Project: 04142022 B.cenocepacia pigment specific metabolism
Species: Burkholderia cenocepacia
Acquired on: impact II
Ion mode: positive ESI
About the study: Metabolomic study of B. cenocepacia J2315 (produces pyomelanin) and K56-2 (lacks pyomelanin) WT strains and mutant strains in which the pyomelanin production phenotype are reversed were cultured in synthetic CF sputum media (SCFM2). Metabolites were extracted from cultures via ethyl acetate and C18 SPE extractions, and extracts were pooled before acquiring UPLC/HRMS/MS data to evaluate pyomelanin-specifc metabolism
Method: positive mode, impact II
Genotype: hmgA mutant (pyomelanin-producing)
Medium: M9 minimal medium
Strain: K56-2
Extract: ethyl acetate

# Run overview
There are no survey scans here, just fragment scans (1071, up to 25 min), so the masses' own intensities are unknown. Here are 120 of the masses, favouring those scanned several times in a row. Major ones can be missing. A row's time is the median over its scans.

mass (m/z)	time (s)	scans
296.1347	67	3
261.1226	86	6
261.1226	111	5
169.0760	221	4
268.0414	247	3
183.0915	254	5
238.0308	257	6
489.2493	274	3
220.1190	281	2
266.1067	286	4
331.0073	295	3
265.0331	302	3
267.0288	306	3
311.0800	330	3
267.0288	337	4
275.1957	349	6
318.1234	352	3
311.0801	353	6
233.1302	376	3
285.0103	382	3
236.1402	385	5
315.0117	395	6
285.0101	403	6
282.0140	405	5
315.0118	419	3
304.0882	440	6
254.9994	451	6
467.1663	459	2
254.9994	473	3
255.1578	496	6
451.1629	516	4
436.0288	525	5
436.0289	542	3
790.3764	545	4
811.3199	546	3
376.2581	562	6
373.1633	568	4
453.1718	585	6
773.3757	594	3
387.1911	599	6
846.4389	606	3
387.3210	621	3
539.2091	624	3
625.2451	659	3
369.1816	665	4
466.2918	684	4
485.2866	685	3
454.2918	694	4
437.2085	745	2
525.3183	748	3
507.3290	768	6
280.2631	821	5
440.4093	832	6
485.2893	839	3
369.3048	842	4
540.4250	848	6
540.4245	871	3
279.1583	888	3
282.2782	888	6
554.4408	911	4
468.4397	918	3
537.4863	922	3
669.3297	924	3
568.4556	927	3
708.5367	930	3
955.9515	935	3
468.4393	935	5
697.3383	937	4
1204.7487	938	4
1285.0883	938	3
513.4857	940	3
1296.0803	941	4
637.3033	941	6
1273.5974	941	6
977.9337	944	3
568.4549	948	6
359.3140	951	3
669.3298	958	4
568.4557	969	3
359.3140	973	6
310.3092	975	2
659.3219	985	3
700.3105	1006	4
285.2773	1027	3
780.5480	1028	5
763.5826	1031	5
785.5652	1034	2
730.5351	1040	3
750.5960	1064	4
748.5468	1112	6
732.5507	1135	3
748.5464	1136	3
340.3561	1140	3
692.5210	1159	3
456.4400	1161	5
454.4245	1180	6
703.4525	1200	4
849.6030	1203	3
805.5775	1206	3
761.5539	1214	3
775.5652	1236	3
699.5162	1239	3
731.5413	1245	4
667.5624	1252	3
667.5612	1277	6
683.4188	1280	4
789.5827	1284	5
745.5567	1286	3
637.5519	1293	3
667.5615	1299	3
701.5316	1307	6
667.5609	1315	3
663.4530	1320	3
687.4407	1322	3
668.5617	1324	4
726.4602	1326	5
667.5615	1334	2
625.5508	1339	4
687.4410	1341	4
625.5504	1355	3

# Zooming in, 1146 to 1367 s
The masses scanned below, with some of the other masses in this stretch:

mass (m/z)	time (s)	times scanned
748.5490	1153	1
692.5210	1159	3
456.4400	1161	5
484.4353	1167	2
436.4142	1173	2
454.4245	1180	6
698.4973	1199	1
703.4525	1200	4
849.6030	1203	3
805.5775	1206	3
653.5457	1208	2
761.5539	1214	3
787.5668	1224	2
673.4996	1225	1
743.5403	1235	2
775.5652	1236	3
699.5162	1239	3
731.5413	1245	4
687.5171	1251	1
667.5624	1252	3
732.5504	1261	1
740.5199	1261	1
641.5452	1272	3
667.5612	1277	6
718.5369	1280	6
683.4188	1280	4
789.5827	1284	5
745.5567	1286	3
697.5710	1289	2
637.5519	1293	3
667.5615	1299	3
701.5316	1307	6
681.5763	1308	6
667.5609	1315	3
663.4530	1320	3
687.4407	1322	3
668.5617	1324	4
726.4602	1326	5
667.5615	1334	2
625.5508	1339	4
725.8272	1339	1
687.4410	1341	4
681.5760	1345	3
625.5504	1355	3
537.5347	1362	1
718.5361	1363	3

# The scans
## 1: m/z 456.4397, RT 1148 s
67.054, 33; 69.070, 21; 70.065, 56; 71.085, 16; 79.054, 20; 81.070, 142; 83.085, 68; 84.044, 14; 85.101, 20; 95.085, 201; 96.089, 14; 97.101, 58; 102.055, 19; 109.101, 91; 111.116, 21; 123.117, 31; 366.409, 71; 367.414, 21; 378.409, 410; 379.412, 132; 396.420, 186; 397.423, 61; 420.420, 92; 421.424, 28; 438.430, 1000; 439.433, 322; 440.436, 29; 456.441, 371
Probably Cer 28:0;O2, C28H57NO3, as [M+H]+. Confidence 0.85.
Annotated peaks:
- 70.065 C4H8N+
- 81.070 C6H9+
- 83.085 C6H11+
- 95.085 C7H11+
- 97.101 C7H13+
- 109.101 C8H13+
- 366.409 C25H52N+ loss of C3H6O3
- 378.409 C26H52N+ loss of C2H6O3
- 396.420 C26H54NO+ loss of C2H4O2
- 420.420 C28H54NO+ loss of 2 H2O
- 438.430 C28H56NO2+ loss of H2O
- 456.441 C28H58NO3+ precursor

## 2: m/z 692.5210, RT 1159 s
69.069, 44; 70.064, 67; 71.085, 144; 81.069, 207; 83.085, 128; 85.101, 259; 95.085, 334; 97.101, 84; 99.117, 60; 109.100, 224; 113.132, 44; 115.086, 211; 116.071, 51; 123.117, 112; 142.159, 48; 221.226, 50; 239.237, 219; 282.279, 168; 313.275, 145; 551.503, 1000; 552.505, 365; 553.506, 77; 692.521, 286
[M+H]+ of PE 32:0, C37H74NO8P (rule-based lipid annotation).
Annotated peaks:
- 69.069 C5H9+
- 70.064 C4H8N+
- 71.085 C5H11+
- 81.069 C6H9+
- 83.085 C6H11+
- 85.101 C6H13+
- 95.085 C7H11+
- 97.101 C7H13+
- 99.117 C7H15+
- 109.100 C8H13+
- 113.132 C8H17+
- 116.071 C5H10NO2+
- 123.117 C9H15+
- 142.159 C9H20N+
- 221.226 C16H29+
- 239.237 C16H31O+
- 282.279 C18H36NO+
- 313.275 C19H37O3+
- 551.503 C35H67O4+ loss of C2H8NO4P
- 692.521 C37H75NO8P+ precursor

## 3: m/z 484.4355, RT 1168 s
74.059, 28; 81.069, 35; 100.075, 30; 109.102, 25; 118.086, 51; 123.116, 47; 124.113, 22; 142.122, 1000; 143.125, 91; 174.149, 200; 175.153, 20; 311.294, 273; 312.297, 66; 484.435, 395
Ion formula probably C29H58NO4+. Confidence 0.82.
Annotated peaks:
- 118.086 C5H12NO2+
- 123.116 C9H15+
- 142.122 C8H16NO+
- 174.149 C9H20NO2+
- 311.294 C20H39O2+ loss of C9H19NO2
- 484.435 C29H58NO4+ precursor

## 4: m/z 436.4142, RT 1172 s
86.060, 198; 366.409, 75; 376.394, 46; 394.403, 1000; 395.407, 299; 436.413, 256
The ion is C28H54NO2+. This ion alone may not settle the call. Confidence 0.93.
Annotated peaks:
- 86.060 C4H8NO+
- 366.409 C25H52N+ loss of C3H2O2
- 376.394 C26H50N+ loss of C2H4O2
- 394.403 C26H52NO+ loss of C2H2O
- 436.413 C28H54NO2+ precursor

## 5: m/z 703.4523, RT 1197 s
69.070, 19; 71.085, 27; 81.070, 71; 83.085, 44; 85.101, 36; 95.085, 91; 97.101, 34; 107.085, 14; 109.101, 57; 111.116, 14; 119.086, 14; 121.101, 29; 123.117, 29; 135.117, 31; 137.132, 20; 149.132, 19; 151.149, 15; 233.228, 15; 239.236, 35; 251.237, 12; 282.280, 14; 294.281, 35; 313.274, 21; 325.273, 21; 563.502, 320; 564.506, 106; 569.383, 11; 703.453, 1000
Ion formula probably C42H64NaO7+. This ion alone may not settle the call.

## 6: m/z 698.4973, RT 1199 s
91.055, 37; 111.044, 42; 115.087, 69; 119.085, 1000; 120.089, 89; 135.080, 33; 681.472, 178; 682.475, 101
Likely formula C42H64O7 ([M+NH4]+, ion C42H68NO7+). Confidence 0.72.
Annotated peaks:
- 111.044 C6H7O2+
- 119.085 C9H11+
- 681.472 C42H65O7+ loss of NH3
- 682.475 C42H66O7+•
Structure candidates for C42H64O7 [M+NH4]+, most likely first:
- CCCCCCCCCCCCCCCCCC(=O)OCC(O)C1OC(c2ccc(C)c(C)c2)OC2COC(c3ccc(C)c(C)c3)OC21, p=0.33
- other, p=0.67

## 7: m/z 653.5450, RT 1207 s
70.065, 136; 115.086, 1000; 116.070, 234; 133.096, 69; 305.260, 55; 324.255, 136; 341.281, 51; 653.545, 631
The ion is C38H73N2O6+. Confidence 1.00. Likely class: Carboxylic acids and derivatives.
Annotated peaks:
- 70.065 C4H8N+
- 115.086 C5H11N2O+
- 116.070 C5H10NO2+
- 133.096 C5H13N2O2+
- 653.545 C38H73N2O6+ precursor

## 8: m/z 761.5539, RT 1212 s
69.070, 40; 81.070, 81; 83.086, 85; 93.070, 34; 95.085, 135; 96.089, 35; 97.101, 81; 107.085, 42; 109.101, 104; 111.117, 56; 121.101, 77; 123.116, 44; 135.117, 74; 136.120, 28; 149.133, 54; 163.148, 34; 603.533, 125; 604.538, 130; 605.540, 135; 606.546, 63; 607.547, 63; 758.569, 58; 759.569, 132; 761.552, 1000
Low-mass fragments fit 163.148 C12H19+, 149.133 C11H17+, 135.117 C10H15+, 121.101 C9H13+, 111.117 C8H15+, 109.101 C8H13+, 107.085 C8H11+, 97.101 C7H13+, 95.085 C7H11+, 93.070 C7H9+, 83.086 C6H11+, 81.070 C6H9+, 69.070 C5H9+. No formula scored well. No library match.

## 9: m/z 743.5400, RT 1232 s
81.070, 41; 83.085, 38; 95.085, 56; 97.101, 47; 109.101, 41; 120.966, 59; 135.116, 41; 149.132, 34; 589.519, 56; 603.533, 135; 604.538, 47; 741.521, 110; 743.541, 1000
Ion formula probably C43H76NaO8+.
Annotated peaks:
- 81.070 C6H9+
- 83.085 C6H11+
- 95.085 C7H11+
- 97.101 C7H13+
- 109.101 C8H13+
- 135.116 C10H15+
- 149.132 C11H17+
- 589.519 C38H69O4+ loss of C5H7NaO4
- 743.541 C43H76NaO8+ precursor

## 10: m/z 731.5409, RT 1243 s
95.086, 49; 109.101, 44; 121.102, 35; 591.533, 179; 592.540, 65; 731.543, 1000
Low-mass fragments fit 121.102 C9H13+, 109.101 C8H13+, 95.086 C7H11+. Tentative formulas, best first: C44H75O8+, score 0.21. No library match.

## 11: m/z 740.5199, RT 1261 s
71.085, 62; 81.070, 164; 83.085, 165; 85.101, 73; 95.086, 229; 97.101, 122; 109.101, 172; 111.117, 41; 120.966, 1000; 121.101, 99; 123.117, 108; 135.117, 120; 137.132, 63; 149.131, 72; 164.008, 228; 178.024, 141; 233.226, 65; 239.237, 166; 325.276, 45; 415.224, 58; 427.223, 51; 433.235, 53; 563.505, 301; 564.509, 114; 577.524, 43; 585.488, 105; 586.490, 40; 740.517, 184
The ion is C39H76NNaO8P+. Confidence 0.98. Likely class: Glycerophospholipids.
Annotated peaks:
- 71.085 C5H11+
- 81.070 C6H9+
- 83.085 C6H11+
- 85.101 C6H13+
- 95.086 C7H11+
- 97.101 C7H13+
- 109.101 C8H13+
- 111.117 C8H15+
- 121.101 C9H13+
- 123.117 C9H15+
- 135.117 C10H15+
- 137.132 C10H17+
- 149.131 C11H17+
- 164.008 C2H8NNaO4P+
- 178.024 C3H10NNaO4P+
- 233.226 C17H29+
- 239.237 C16H31O+
- 427.223 C20H37NaO6P+
- 433.235 C21H38O7P+
- 563.505 C36H67O4+ loss of C3H9NNaO4P
- 585.488 C38H65O4+
- 740.517 C39H76NNaO8P+ precursor

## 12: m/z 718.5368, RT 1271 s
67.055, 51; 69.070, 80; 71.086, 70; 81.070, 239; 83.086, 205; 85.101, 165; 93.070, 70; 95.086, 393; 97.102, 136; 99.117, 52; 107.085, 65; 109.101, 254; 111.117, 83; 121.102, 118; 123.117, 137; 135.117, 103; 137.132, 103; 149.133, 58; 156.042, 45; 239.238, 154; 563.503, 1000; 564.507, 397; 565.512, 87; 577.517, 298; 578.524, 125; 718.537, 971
Probably PE 34:1, C39H76NO8P, as [M+H]+. Confidence 0.82.
Annotated peaks:
- 67.055 C5H7+
- 69.070 C5H9+
- 71.086 C5H11+
- 81.070 C6H9+
- 83.086 C6H11+
- 85.101 C6H13+
- 93.070 C7H9+
- 95.086 C7H11+
- 99.117 C7H15+
- 107.085 C8H11+
- 109.101 C8H13+
- 111.117 C8H15+
- 123.117 C9H15+
- 135.117 C10H15+
- 137.132 C10H17+
- 149.133 C11H17+
- 156.042 C3H11NO4P+
- 239.238 C16H31O+
- 563.503 C36H67O4+ loss of C3H10NO4P
- 577.517 C37H69O4+ loss of C2H8NO4P
- 578.524 C33H73NO4P+ loss of C6H4O4
- 718.537 C39H77NO8P+ precursor

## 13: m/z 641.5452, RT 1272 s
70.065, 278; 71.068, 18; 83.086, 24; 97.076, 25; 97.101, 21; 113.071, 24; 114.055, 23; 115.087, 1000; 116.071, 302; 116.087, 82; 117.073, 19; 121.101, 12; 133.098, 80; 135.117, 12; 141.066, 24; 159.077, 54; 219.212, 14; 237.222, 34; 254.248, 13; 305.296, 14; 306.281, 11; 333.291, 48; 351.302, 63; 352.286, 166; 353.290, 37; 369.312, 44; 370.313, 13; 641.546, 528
Likely formula C37H72N2O6 ([M+H]+, ion C37H73N2O6+). Confidence 0.83.
Annotated peaks:
- 70.065 C4H8N+
- 115.087 C5H11N2O+
- 116.071 C5H10NO2+
- 133.098 C5H13N2O2+
- 159.077 C6H11N2O3+
- 333.291 C21H37N2O+
- 369.312 C21H41N2O3+
- 641.546 C37H73N2O6+ precursor

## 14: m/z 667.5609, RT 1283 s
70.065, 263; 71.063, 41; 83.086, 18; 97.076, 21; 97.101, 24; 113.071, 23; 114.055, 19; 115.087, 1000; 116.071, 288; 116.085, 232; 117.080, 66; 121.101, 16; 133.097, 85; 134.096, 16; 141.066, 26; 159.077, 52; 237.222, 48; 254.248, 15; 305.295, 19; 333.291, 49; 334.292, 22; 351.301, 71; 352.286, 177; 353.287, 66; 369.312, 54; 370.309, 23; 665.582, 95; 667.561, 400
Likely formula C39H74N2O6 ([M+H]+, ion C39H75N2O6+). Confidence 0.87. Likely class: Carboxylic acids and derivatives.
Annotated peaks:
- 70.065 C4H8N+
- 115.087 C5H11N2O+
- 116.071 C5H10NO2+
- 133.097 C5H13N2O2+
- 159.077 C6H11N2O3+
- 237.222 C16H29O+
- 333.291 C21H37N2O+
- 351.301 C21H39N2O2+
- 352.286 C24H36N2+•
- 369.312 C21H41N2O3+
- 667.561 C39H75N2O6+ precursor
Structure candidates for C39H74N2O6 [M+H]+, most likely first:
- CCCCCCC=CCCCCCCCC(O)CC(=O)OC(CCCCCCCCCCCCC)CC(=O)NC(CCCN)C(=O)O (in silico), p=0.11
- other, p=0.89

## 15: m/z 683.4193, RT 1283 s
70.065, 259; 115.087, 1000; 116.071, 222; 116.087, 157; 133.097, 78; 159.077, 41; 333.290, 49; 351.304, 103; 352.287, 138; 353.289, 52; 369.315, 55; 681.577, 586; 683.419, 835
Low-mass fragments fit 133.097 C5H13N2O2+, 116.071 C5H10NO2+, 115.087 C5H11N2O+, 70.065 C4H8N+. Often a marker: 70.065 (proline immonium); isomers are possible. No formula scored well. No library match.

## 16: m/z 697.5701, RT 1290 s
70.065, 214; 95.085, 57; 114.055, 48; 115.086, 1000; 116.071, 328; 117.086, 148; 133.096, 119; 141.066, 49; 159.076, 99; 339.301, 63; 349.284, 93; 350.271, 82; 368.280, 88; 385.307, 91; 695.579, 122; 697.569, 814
Likely formula C40H76N2O7 ([M+H]+, ion C40H77N2O7+). Confidence 0.96.
Annotated peaks:
- 70.065 C4H8N+
- 95.085 C7H11+
- 114.055 C5H8NO2+
- 115.086 C5H11N2O+
- 116.071 C5H10NO2+
- 133.096 C5H13N2O2+
- 141.066 C6H9N2O2+
- 159.076 C6H11N2O3+
- 339.301 C20H39N2O2+
- 349.284 C21H37N2O2+
- 368.280 C21H38NO4+
- 385.307 C21H41N2O4+
- 697.569 C40H77N2O7+ precursor

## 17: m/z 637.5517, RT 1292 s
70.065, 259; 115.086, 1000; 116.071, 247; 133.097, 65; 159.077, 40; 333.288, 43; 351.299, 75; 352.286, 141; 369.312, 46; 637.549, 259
Likely formula C38H72N2O5 ([M+H]+, ion C38H73N2O5+). Confidence 0.94. Likely class: Carboxylic acids and derivatives.
Annotated peaks:
- 70.065 C4H8N+
- 115.086 C5H11N2O+
- 116.071 C5H10NO2+
- 133.097 C5H13N2O2+
- 333.288 C21H37N2O+
- 351.299 C21H39N2O2+
- 352.286 C21H38NO3+
- 369.312 C21H41N2O3+
- 637.549 C38H73N2O5+ precursor
Structure candidates for C38H72N2O5 [M+H]+, most likely first:
- CCCCCCCCC=CCCCCCCCC(=O)OC(CCCCCCC)CCCCCCC(=O)NC(CCCN)C(=O)O, p=0.12
- CCCCCCC=CCCCCCCCC(=O)OC(CCCCCCCC)CCCCCCCC(=O)NC(CCCN)C(=O)O, p=0.04
- CCCCCCCCC=CCCCCCCCC(=O)OC(CCCCCCCCCCCC)CC(=O)NC(CCCN)C(=O)O (in silico), p=0.04
- CCCCCCCCC=CCCCCCCCCCC(=O)OC(CCCCCC)CCCCCC(=O)NC(CCCN)C(=O)O, p=0.03
- other, p=0.77

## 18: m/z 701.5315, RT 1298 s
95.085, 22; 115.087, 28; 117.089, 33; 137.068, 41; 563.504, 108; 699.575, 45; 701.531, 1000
Low-mass fragments fit 115.087 C5H11N2O+, 95.085 C7H11+. No formula scored well. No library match.

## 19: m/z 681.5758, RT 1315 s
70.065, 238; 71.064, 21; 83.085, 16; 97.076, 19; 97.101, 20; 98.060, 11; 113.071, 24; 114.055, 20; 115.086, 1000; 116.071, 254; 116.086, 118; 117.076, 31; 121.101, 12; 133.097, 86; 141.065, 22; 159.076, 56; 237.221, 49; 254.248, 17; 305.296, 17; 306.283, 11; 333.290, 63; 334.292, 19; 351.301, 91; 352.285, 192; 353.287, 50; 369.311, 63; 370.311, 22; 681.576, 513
Tentatively CCCCCCCCCCCCCC(CC(=O)NC(CCCN)C(=O)O)OC(=O)CC(O)CCCCCCCC1CC1CCCCCC or a related isomer (C40H76N2O6, [M+H]+). Confidence 0.53. Likely class: Carboxylic acids and derivatives.
Annotated peaks:
- 70.065 C4H8N+
- 115.086 C5H11N2O+
- 116.071 C5H10NO2+
- 133.097 C5H13N2O2+
- 159.076 C6H11N2O3+
- 237.221 C16H29O+
- 333.290 C21H37N2O+
- 351.301 C21H39N2O2+
- 352.285 C21H38NO3+
- 369.311 C21H41N2O3+
- 681.576 C40H77N2O6+ precursor

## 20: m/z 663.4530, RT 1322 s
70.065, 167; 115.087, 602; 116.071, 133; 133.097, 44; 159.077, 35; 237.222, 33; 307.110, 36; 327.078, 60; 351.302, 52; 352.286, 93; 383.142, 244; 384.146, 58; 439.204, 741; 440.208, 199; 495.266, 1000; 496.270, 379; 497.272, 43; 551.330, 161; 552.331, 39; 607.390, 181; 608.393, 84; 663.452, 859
Mass differences fit C4H8 to 607.390. Low-mass fragments fit 116.071 C5H10NO2+, 115.087 C5H11N2O+, 70.065 C4H8N+. Often a marker: 70.065 (proline immonium); isomers are possible. No formula scored well. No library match.

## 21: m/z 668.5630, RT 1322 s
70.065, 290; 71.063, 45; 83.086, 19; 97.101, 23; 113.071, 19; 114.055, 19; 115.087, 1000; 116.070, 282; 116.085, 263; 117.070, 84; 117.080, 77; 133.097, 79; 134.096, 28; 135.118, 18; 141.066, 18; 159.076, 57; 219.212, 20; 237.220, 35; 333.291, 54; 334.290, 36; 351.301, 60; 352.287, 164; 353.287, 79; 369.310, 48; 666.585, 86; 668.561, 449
Likely formula C39H74N2O6 ([M+H]+, ion C39H75N2O6+). Confidence 0.82. Likely class: Carboxylic acids and derivatives. The selected precursor is its M+1 isotope peak.

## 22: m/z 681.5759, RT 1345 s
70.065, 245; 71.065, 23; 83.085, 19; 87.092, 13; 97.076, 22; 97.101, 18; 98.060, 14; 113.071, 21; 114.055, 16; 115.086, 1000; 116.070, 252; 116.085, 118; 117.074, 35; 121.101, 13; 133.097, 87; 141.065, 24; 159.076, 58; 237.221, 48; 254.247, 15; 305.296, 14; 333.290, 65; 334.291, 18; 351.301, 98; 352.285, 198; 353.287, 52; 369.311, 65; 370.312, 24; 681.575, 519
Tentatively CCCCCCCCCCCCCC(CC(=O)NC(CCCN)C(=O)O)OC(=O)CC(O)CCCCCCCC1CC1CCCCCC or a related isomer (C40H76N2O6, [M+H]+). Confidence 0.53.
Annotated peaks:
- 70.065 C4H8N+
- 115.086 C5H11N2O+
- 116.070 C5H10NO2+
- 133.097 C5H13N2O2+
- 159.076 C6H11N2O3+
- 237.221 C16H29O+
- 333.290 C21H37N2O+
- 351.301 C21H39N2O2+
- 352.285 C21H38NO3+
- 369.311 C21H41N2O3+
- 681.575 C40H77N2O6+ precursor

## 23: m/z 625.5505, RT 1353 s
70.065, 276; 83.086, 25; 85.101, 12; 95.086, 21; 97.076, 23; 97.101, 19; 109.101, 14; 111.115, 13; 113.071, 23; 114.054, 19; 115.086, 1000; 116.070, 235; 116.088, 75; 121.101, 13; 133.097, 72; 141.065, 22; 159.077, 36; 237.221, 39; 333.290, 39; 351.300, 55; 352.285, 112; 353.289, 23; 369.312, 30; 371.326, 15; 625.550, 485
Tentatively CCCCCCCCCCCCCCCC(=O)OC(CCCCCCCCCCCCC)CC(=O)NC(CCCN)C(=O)O or a related isomer (C37H72N2O5, [M+H]+). Confidence 0.52. Likely class: Carboxylic acids and derivatives.
Annotated peaks:
- 70.065 C4H8N+
- 115.086 C5H11N2O+
- 116.070 C5H10NO2+
- 133.097 C5H13N2O2+
- 351.300 C21H39N2O2+
- 352.285 C21H38NO3+
- 625.550 C37H73N2O5+ precursor
Structure candidates for C37H72N2O5 [M+H]+, most likely first:
- CCCCCCCCCCCCCCCC(=O)OC(CCCCCCCCCCCCC)CC(=O)NC(CCCN)C(=O)O, p=0.42
- CCCCCCCCCCCCCCCC(=O)OC(CCCCCCCC)CCCCCCC(=O)NC(CCCN)C(=O)O, p=0.04
- other, p=0.54

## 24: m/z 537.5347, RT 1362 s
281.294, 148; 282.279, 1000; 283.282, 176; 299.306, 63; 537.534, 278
Tentatively N-[2-(hexadecanoylamino)ethyl]hexadecanamide, CCCCCCCCCCCCCCCC(=O)NCCNC(=O)CCCCCCCCCCCCCCC or a related isomer (C34H68N2O2, [M+H]+). Confidence 0.68. Likely class: Fatty Acyls.
Annotated peaks:
- 281.294 C18H37N2+
- 282.279 C18H36NO+
- 299.306 C18H39N2O+
- 537.534 C34H69N2O2+ precursor

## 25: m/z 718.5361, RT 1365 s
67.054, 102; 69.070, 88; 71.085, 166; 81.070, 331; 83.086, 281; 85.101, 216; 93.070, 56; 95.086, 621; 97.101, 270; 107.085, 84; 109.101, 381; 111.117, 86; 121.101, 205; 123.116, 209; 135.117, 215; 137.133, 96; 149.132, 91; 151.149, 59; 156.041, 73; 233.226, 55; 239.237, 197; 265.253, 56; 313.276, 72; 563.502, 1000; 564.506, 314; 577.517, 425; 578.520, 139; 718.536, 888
[M+H]+ of PE 34:1, C39H76NO8P (rule-based lipid annotation). Sum composition; the individual chains are not resolved.
Annotated peaks:
- 67.054 C5H7+
- 69.070 C5H9+
- 71.085 C5H11+
- 81.070 C6H9+
- 83.086 C6H11+
- 85.101 C6H13+
- 93.070 C7H9+
- 95.086 C7H11+
- 97.101 C7H13+
- 107.085 C8H11+
- 109.101 C8H13+
- 111.117 C8H15+
- 121.101 C9H13+
- 123.116 C9H15+
- 135.117 C10H15+
- 137.133 C10H17+
- 149.132 C11H17+
- 156.041 C3H11NO4P+
- 233.226 C17H29+
- 239.237 C16H31O+
- 265.253 C18H33O+
- 563.502 C36H67O4+ loss of C3H10NO4P
- 577.517 C37H69O4+ loss of C2H8NO4P
- 718.536 C39H77NO8P+ precursor

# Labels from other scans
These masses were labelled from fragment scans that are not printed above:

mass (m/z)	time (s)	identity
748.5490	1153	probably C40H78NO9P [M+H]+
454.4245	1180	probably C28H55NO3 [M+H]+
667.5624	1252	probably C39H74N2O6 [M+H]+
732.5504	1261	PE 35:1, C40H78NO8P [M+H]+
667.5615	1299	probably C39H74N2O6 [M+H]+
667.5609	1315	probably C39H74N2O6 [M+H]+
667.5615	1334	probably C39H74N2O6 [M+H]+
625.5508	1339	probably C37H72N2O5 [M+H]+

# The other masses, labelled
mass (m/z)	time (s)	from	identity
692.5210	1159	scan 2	PE 32:0, C37H74NO8P [M+H]+
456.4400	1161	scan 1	likely Cer 28:0;O2, C28H57NO3 [M+H]+
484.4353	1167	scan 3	tentatively C29H58NO4+
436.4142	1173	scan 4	probably C28H54NO2+
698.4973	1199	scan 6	probably C42H64O7 [M+NH4]+
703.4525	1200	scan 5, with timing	probably [M+Na]+ of the molecule that gives 698.4973 (C42H64O7)
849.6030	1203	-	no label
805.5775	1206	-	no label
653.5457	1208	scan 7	C38H73N2O6+
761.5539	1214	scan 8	no label
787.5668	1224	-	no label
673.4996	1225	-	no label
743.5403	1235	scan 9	tentatively C43H76NaO8+
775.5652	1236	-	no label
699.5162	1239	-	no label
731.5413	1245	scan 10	no label
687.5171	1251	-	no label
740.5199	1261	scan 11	C39H76NNaO8P+
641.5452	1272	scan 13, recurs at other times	probably C37H72N2O6 [M+H]+ (perhaps background, or a peak's tail)
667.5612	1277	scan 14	probably C39H74N2O6 [M+H]+
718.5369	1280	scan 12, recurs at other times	likely PE 34:1, C39H76NO8P [M+H]+ (perhaps background, or a peak's tail)
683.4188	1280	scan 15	no label
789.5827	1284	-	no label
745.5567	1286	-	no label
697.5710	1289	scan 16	probably C40H76N2O7 [M+H]+
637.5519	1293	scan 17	probably C38H72N2O5 [M+H]+
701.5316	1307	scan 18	no label
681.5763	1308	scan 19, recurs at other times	tentatively CCCCCCCCCCCCCC(CC(=O)NC(CCCN)C(=O)O)OC(=O)CC(O)CCCCCCCC1CC1CCCCCC or an isomer, C40H76N2O6 [M+H]+ (perhaps background, or a peak's tail)
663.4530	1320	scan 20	no label
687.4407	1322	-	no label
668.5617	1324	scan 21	perhaps an isotope peak of C39H75N2O6+
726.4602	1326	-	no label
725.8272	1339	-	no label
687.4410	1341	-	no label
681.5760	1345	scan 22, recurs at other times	tentatively CCCCCCCCCCCCCC(CC(=O)NC(CCCN)C(=O)O)OC(=O)CC(O)CCCCCCCC1CC1CCCCCC or an isomer, C40H76N2O6 [M+H]+ (perhaps background, or a peak's tail)
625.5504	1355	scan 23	tentatively CCCCCCCCCCCCCCCC(=O)OC(CCCCCCCCCCCCC)CC(=O)NC(CCCN)C(=O)O or an isomer, C37H72N2O5 [M+H]+
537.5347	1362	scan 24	tentatively N-[2-(hexadecanoylamino)ethyl]hexadecanamide or an isomer, C34H68N2O2 [M+H]+, usually a lab contaminant
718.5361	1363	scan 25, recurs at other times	PE 34:1, C39H76NO8P [M+H]+ (perhaps background, or a peak's tail)

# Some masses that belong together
- At 1199 s, 2 masses probably come from one molecule, C42H64O7: 698.4973 [M+NH4]+ and 703.4525 [M+Na]+.